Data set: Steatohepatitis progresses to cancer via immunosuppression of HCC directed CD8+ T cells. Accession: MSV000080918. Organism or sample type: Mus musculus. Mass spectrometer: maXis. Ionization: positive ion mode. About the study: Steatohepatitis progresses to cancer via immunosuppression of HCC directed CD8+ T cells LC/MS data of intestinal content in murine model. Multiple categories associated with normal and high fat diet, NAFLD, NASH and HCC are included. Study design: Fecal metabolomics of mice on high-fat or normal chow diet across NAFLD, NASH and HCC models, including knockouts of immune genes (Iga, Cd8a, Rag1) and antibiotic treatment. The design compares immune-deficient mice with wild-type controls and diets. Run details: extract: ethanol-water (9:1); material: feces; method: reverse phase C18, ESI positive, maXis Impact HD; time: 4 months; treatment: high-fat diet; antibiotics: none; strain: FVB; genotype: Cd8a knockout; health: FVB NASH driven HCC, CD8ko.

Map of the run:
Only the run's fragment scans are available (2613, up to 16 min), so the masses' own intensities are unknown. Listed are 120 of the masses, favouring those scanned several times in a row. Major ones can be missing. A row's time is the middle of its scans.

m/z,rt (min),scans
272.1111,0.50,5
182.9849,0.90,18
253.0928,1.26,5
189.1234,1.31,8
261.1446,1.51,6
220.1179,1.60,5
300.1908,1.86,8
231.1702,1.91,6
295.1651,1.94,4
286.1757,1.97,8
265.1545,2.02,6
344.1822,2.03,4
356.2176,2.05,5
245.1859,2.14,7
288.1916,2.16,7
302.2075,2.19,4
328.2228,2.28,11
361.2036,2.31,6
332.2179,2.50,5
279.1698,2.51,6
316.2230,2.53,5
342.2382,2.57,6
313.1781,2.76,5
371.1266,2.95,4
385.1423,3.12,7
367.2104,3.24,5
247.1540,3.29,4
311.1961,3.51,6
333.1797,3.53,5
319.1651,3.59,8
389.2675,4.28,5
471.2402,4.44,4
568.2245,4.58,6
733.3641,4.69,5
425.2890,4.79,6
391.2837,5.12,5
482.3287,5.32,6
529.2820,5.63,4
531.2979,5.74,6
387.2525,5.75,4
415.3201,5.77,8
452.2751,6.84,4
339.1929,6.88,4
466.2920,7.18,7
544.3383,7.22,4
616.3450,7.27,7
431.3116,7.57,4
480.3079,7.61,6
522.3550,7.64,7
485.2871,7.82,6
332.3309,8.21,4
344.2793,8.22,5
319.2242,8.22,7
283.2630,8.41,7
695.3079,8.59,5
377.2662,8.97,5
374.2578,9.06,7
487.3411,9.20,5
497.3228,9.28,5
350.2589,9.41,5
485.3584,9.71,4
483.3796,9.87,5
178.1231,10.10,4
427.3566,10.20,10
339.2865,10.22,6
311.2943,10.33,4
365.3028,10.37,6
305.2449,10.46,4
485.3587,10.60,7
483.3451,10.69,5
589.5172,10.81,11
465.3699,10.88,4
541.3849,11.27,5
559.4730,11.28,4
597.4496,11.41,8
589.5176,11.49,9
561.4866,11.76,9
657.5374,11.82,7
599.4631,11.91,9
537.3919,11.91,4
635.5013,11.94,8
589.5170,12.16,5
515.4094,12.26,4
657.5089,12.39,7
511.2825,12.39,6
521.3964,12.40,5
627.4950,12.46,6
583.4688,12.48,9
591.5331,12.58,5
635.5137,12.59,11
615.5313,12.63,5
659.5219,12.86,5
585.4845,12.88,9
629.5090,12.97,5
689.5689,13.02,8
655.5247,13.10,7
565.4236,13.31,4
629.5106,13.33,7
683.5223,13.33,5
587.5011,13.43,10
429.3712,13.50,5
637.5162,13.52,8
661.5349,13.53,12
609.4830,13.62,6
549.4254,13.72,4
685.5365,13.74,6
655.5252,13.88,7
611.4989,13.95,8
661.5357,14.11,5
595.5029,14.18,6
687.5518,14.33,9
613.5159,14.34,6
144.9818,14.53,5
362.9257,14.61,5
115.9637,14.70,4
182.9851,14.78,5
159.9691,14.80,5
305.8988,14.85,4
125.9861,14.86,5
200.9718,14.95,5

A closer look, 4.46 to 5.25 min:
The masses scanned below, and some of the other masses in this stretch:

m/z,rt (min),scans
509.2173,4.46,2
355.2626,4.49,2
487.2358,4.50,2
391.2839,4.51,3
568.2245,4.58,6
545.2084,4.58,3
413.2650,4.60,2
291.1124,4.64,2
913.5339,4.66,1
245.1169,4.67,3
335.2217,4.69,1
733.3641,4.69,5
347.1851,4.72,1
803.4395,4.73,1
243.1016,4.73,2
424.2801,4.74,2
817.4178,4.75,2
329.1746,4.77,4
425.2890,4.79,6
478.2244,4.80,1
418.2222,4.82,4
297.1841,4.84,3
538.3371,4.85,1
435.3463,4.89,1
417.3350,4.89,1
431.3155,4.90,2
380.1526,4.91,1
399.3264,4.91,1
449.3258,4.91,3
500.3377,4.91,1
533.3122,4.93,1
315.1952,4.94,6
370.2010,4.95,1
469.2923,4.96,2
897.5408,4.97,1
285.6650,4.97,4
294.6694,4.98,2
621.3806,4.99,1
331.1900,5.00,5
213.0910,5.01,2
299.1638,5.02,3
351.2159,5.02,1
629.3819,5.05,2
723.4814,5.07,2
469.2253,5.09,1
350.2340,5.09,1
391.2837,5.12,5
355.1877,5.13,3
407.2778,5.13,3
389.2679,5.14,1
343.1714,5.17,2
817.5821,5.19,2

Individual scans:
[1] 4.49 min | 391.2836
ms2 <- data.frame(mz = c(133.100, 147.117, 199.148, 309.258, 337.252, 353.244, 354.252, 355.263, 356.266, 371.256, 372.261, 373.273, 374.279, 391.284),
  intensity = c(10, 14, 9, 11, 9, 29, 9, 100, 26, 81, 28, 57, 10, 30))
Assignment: The ion is C24H39O4+. (p = 1.00) Likely class: Steroids and steroid derivatives.

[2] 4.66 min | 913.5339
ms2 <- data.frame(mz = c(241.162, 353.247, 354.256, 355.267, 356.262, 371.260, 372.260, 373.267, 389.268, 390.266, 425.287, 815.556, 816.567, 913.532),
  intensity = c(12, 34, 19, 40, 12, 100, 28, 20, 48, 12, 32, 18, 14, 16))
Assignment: Mass differences fit H3PO4 to 815.556. No formula scored well. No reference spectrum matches.

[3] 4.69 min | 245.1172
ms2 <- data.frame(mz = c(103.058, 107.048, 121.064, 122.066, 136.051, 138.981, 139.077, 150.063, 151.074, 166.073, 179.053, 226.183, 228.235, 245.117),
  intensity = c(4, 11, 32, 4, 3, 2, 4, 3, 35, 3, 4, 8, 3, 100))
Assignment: Likely formula C15H16O3 ([M+H]+, ion C15H17O3+).

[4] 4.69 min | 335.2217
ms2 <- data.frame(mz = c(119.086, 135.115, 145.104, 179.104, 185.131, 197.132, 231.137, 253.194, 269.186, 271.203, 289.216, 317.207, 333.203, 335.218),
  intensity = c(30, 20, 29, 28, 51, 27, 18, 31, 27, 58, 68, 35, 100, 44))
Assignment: Mass differences fit CH2O2 to 289.216. Fragments with one fitting formula: 119.086 C9H11+. No formula scored well. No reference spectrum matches.

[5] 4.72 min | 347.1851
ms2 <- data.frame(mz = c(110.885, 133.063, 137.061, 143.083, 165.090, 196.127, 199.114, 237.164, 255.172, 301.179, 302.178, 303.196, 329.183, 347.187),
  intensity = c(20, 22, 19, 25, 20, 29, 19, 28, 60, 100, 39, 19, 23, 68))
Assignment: Mass differences fit CO2 to 303.196, CH2O2 to 301.179. Likely formula C20H26O5 ([M+H]+, ion C20H27O5+).

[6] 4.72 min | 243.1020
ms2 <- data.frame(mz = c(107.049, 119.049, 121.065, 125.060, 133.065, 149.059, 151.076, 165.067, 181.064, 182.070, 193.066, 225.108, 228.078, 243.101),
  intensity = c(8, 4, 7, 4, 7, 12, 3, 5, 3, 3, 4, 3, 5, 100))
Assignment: The ion is C15H15O3+. (p = 0.98) Likely class: Stilbenes.

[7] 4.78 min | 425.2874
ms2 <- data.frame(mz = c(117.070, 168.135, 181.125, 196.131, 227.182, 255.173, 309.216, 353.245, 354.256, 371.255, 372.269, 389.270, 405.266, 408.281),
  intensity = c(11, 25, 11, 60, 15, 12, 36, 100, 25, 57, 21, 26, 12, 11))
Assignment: Mass differences fit 3 H2O to 371.255. The ion is C24H41O6+. A better scan would help confirm this.

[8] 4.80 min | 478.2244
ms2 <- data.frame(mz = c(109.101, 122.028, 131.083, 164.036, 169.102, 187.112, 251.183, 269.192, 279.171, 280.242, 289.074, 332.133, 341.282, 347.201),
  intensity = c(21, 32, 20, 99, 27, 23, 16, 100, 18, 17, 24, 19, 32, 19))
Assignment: Fragments with one fitting formula: 109.101 C8H13+. No formula scored well. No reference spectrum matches.

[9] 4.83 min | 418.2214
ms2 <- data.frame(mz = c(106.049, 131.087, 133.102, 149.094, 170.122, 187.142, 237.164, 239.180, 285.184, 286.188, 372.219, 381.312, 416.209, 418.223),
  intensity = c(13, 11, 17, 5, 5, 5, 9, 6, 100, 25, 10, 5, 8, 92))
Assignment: The ion is C23H32NO6+. (p = 0.91)

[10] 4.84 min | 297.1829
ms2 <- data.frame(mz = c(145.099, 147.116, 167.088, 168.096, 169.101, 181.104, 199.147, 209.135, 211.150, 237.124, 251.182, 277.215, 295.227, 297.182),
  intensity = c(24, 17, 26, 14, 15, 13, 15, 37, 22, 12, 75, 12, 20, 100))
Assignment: Fragments with one fitting formula: 147.116 C11H15+. No formula scored well. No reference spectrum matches.

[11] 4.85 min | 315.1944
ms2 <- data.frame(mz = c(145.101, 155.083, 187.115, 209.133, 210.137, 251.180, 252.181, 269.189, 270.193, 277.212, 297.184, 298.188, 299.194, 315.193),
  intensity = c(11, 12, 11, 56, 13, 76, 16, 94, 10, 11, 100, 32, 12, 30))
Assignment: Mass differences fit H2O to 297.184, CH2O2 to 269.189, CH2O2 + H2O to 251.180. Likely formula C20H26O3 ([M+H]+, ion C20H27O3+). (p = 0.70)

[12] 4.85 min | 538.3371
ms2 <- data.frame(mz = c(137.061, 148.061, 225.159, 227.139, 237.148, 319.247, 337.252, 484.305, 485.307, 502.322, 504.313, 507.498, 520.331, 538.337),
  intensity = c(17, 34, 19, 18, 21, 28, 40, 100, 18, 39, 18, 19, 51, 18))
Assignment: Mass differences fit 3 H2O to 484.305. Likely formula C29H47NO8 ([M+H]+, ion C29H48NO8+).

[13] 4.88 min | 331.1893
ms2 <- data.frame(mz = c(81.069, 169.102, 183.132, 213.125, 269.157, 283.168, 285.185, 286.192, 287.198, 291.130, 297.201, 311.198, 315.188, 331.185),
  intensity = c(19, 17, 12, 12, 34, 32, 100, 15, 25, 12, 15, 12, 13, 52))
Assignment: Mass differences fit H2S to 297.201, CH2O2 to 285.185. Fragments with one fitting formula: 81.069 C6H9+. No formula scored well. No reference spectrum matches.

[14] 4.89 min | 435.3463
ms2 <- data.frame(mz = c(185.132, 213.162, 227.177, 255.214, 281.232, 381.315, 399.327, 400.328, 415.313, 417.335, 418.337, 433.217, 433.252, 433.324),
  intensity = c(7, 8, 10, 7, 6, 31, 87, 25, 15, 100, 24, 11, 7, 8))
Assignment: Mass differences fit H2O to 417.335, 3 H2O to 381.315. Likely formula C27H46O4 ([M+H]+, ion C27H47O4+). (p = 0.84)

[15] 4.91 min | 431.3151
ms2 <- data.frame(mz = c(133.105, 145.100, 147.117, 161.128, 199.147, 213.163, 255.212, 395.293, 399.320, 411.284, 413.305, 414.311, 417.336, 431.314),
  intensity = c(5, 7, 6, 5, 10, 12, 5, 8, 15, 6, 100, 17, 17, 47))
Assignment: The ion is C27H43O4+. (p = 1.00)

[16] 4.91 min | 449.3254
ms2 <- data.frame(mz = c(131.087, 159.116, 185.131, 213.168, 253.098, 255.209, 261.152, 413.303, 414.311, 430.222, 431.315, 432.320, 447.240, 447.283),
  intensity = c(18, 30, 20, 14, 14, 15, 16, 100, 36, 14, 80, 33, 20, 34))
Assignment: Mass differences fit H2O to 431.315, 2 H2O to 413.303. The ion is C27H45O5+.

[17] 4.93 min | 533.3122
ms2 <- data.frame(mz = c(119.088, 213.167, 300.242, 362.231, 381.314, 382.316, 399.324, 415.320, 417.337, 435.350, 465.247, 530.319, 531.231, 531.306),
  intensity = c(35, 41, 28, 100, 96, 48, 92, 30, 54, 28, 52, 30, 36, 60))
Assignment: Best ion formula, uncertain: C27H49O8S+. This spectrum alone may not be enough to confirm it. Much of the strong signal is not assigned to this ion.

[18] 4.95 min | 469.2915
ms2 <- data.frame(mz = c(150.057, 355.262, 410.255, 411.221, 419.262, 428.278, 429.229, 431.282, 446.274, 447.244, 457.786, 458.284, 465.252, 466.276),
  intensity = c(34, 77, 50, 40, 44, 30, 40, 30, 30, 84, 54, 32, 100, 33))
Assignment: Best ion formula, uncertain: C27H42NaO5+. Another ion of the same compound would help confirm this. Much of the strong signal is not assigned to this ion.

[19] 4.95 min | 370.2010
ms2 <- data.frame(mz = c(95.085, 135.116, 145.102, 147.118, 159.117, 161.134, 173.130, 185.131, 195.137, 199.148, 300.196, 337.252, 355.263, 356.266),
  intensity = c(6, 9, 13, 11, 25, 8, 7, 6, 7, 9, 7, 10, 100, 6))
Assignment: Best ion formula, uncertain: C22H28NO4+. Much of the strong signal is not assigned to this ion.

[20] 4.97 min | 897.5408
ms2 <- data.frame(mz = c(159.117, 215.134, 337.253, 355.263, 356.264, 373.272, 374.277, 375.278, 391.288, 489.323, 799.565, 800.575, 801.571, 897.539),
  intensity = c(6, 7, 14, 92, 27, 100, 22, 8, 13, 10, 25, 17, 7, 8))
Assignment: Mass differences fit H3PO4 to 799.565. Fragments with one fitting formula: 159.117 C12H15+. No formula scored well. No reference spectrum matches.

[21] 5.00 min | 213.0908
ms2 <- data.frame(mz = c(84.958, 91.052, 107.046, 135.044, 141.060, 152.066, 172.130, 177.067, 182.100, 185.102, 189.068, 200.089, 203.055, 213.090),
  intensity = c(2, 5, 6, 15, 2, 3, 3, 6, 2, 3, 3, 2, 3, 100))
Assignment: Mass differences fit C6H6 to 135.044. The ion is C14H13O2+.

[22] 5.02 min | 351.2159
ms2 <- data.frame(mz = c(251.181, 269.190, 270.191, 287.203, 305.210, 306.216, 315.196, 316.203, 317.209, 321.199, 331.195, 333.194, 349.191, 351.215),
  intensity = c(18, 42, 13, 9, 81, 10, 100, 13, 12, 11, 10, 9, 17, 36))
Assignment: The ion is C20H31O5+. (p = 1.00)

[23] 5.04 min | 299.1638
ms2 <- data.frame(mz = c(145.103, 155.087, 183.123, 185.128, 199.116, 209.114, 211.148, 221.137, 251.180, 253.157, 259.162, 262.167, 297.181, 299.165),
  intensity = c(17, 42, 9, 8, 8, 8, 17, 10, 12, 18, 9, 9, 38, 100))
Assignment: Mass differences fit CH2O2 to 253.157. The ion is C19H23O3+.

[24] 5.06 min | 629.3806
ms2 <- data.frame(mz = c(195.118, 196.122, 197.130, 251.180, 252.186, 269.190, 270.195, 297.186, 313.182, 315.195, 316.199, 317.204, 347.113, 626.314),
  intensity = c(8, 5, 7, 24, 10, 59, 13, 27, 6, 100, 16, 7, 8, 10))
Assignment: Best ion formula, uncertain: C40H53O6+. A better scan would help confirm this. (p = 0.76)

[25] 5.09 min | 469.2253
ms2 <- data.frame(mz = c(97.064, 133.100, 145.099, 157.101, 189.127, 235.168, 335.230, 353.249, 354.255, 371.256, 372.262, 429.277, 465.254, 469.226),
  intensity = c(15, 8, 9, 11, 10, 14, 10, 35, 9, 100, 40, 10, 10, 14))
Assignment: Fragments with one fitting formula: 157.101 C12H13+. No formula scored well. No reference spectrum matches.

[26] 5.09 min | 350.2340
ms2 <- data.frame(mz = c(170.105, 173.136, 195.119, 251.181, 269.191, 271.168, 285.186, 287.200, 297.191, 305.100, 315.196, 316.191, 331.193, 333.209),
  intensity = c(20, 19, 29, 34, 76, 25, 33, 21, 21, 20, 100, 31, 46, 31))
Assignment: Mass differences fit NH3 to 333.209, H2O + NH3 to 315.196. No formula scored well. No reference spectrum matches.

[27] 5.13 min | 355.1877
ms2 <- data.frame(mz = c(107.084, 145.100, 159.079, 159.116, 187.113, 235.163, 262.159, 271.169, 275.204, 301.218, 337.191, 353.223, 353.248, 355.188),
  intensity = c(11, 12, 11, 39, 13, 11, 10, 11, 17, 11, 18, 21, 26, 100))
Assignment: Best ion formula, uncertain: C20H28NaO4+.

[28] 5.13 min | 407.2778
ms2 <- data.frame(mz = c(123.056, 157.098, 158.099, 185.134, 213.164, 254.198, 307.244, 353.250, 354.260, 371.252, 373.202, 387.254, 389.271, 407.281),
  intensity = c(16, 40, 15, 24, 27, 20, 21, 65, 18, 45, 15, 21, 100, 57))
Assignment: Best ion formula, uncertain: C24H39O5+.

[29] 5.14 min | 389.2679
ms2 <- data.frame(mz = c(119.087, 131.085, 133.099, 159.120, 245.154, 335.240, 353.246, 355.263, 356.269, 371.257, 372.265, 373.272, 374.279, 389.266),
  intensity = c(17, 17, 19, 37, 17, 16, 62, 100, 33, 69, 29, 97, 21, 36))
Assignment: Mass differences fit H2O to 371.257, 2 H2O to 353.246. The ion is C24H37O4+.

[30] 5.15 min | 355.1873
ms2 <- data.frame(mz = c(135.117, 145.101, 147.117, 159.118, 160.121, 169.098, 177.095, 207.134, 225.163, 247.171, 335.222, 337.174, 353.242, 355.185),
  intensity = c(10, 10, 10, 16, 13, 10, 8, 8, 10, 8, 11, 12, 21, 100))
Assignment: Fragments with one fitting formula: 147.117 C11H15+, 145.101 C11H13+, 135.117 C10H15+. No formula scored well. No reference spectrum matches.

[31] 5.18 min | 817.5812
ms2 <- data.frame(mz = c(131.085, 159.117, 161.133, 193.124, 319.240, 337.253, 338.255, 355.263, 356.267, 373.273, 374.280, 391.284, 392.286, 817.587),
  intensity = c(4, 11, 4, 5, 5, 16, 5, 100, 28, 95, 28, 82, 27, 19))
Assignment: The ion is C48H81O10+. (p = 1.00) Likely class: Steroids and steroid derivatives.

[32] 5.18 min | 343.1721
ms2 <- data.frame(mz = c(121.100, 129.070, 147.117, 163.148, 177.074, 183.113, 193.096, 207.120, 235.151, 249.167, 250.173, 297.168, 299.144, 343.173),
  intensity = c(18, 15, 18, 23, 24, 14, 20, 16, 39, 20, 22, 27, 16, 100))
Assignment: Fragments with one fitting formula: 163.148 C12H19+, 147.117 C11H15+, 129.070 C10H9+. No formula scored well. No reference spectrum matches.

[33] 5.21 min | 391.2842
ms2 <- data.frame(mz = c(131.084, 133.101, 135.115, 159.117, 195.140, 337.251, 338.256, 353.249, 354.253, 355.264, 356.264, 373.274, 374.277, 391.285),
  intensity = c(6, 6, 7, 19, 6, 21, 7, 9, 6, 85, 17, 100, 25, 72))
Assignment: Mass differences fit H2O to 373.274, 2 H2O to 355.264. The ion is C24H39O4+. (p = 1.00). Likely class: Steroids and steroid derivatives.
Candidates, with the chance of each: 6% 3beta-Hydroxy-11-oxo-5beta-cholan-24-oic Acid, CC(CCC(=O)O)C1CCC2C3CCC4CC(O)CCC4(C)C3C(=O)CC12C as [M+H]+ | 4% cholic acid, CC(CCC(=O)O)C1CCC2C3C(O)CC4CC(O)CCC4(C)C3CC(O)C12C as [M+H-H2O]+ | 4% 3a,7k-chenodeoxy-cholic-acid, CC(CCC(=O)O)C1CCC2C3C(=O)CC4CC(O)CCC4(C)C3CCC12C as [M+H]+ | 86% not listed

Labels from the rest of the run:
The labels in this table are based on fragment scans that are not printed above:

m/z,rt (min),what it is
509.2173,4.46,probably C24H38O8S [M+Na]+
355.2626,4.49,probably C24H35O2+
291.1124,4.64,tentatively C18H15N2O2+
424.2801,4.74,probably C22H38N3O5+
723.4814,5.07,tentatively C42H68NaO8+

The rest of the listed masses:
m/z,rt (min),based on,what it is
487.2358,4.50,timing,probably [M+H]+ of the molecule that gives 509.2173 (C24H38O8S)
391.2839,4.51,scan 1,C24H39O4+
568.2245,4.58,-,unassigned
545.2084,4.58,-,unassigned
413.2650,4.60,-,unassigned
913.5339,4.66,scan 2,unassigned
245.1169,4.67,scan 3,probably C15H16O3 [M+H]+
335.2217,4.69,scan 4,unassigned
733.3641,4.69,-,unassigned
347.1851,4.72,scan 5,probably C20H26O5 [M+H]+
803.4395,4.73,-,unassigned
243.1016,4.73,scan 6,C15H15O3+
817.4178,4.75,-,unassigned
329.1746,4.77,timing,probably [M+H-H2O]+ of the molecule that gives 347.1851 (C20H26O5)
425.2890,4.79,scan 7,probably C24H41O6+
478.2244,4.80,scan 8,unassigned
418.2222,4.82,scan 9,C23H32NO6+
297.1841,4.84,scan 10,unassigned
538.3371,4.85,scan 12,probably C29H47NO8 [M+H]+
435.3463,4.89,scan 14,probably C27H46O4 [M+H]+
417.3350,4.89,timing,probably [M+H-H2O]+ of the molecule that gives 435.3463 (C27H46O4)
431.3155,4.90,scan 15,C27H43O4+
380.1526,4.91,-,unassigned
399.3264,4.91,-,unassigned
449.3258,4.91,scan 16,probably C27H45O5+
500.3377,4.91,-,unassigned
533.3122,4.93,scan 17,tentatively C27H49O8S+ (the spectrum may be mixed)
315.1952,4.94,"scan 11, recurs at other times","probably C20H26O3 [M+H]+ (perhaps background, or a peak's tail)"
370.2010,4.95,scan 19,tentatively C22H28NO4+ (the spectrum may be mixed)
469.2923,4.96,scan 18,tentatively C27H42NaO5+ (the spectrum may be mixed)
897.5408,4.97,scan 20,unassigned
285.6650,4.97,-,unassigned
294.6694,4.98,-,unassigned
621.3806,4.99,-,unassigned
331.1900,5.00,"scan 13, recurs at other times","unassigned (perhaps background, or a peak's tail)"
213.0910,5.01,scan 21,probably C14H13O2+
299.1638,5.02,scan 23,probably C19H23O3+
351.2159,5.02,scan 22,C20H31O5+
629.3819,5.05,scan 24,tentatively C40H53O6+
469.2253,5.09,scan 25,unassigned
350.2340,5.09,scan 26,unassigned
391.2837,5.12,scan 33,C24H39O4+
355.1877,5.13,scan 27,tentatively C20H28NaO4+
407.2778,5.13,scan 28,tentatively C24H39O5+
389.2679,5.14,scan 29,probably C24H37O4+
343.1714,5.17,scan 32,unassigned
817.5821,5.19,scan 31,C48H81O10+

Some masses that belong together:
- At 4.46 min, 2 masses probably come from one molecule, C24H38O8S: 509.2173 [M+Na]+ and 487.2358 [M+H]+.
- At 4.72 min, 2 masses probably come from one molecule, C20H26O5: 347.1851 [M+H]+ and 329.1746 [M+H-H2O]+.
- At 4.89 min, 2 masses probably come from one molecule, C27H46O4: 435.3463 [M+H]+ and 417.3350 [M+H-H2O]+.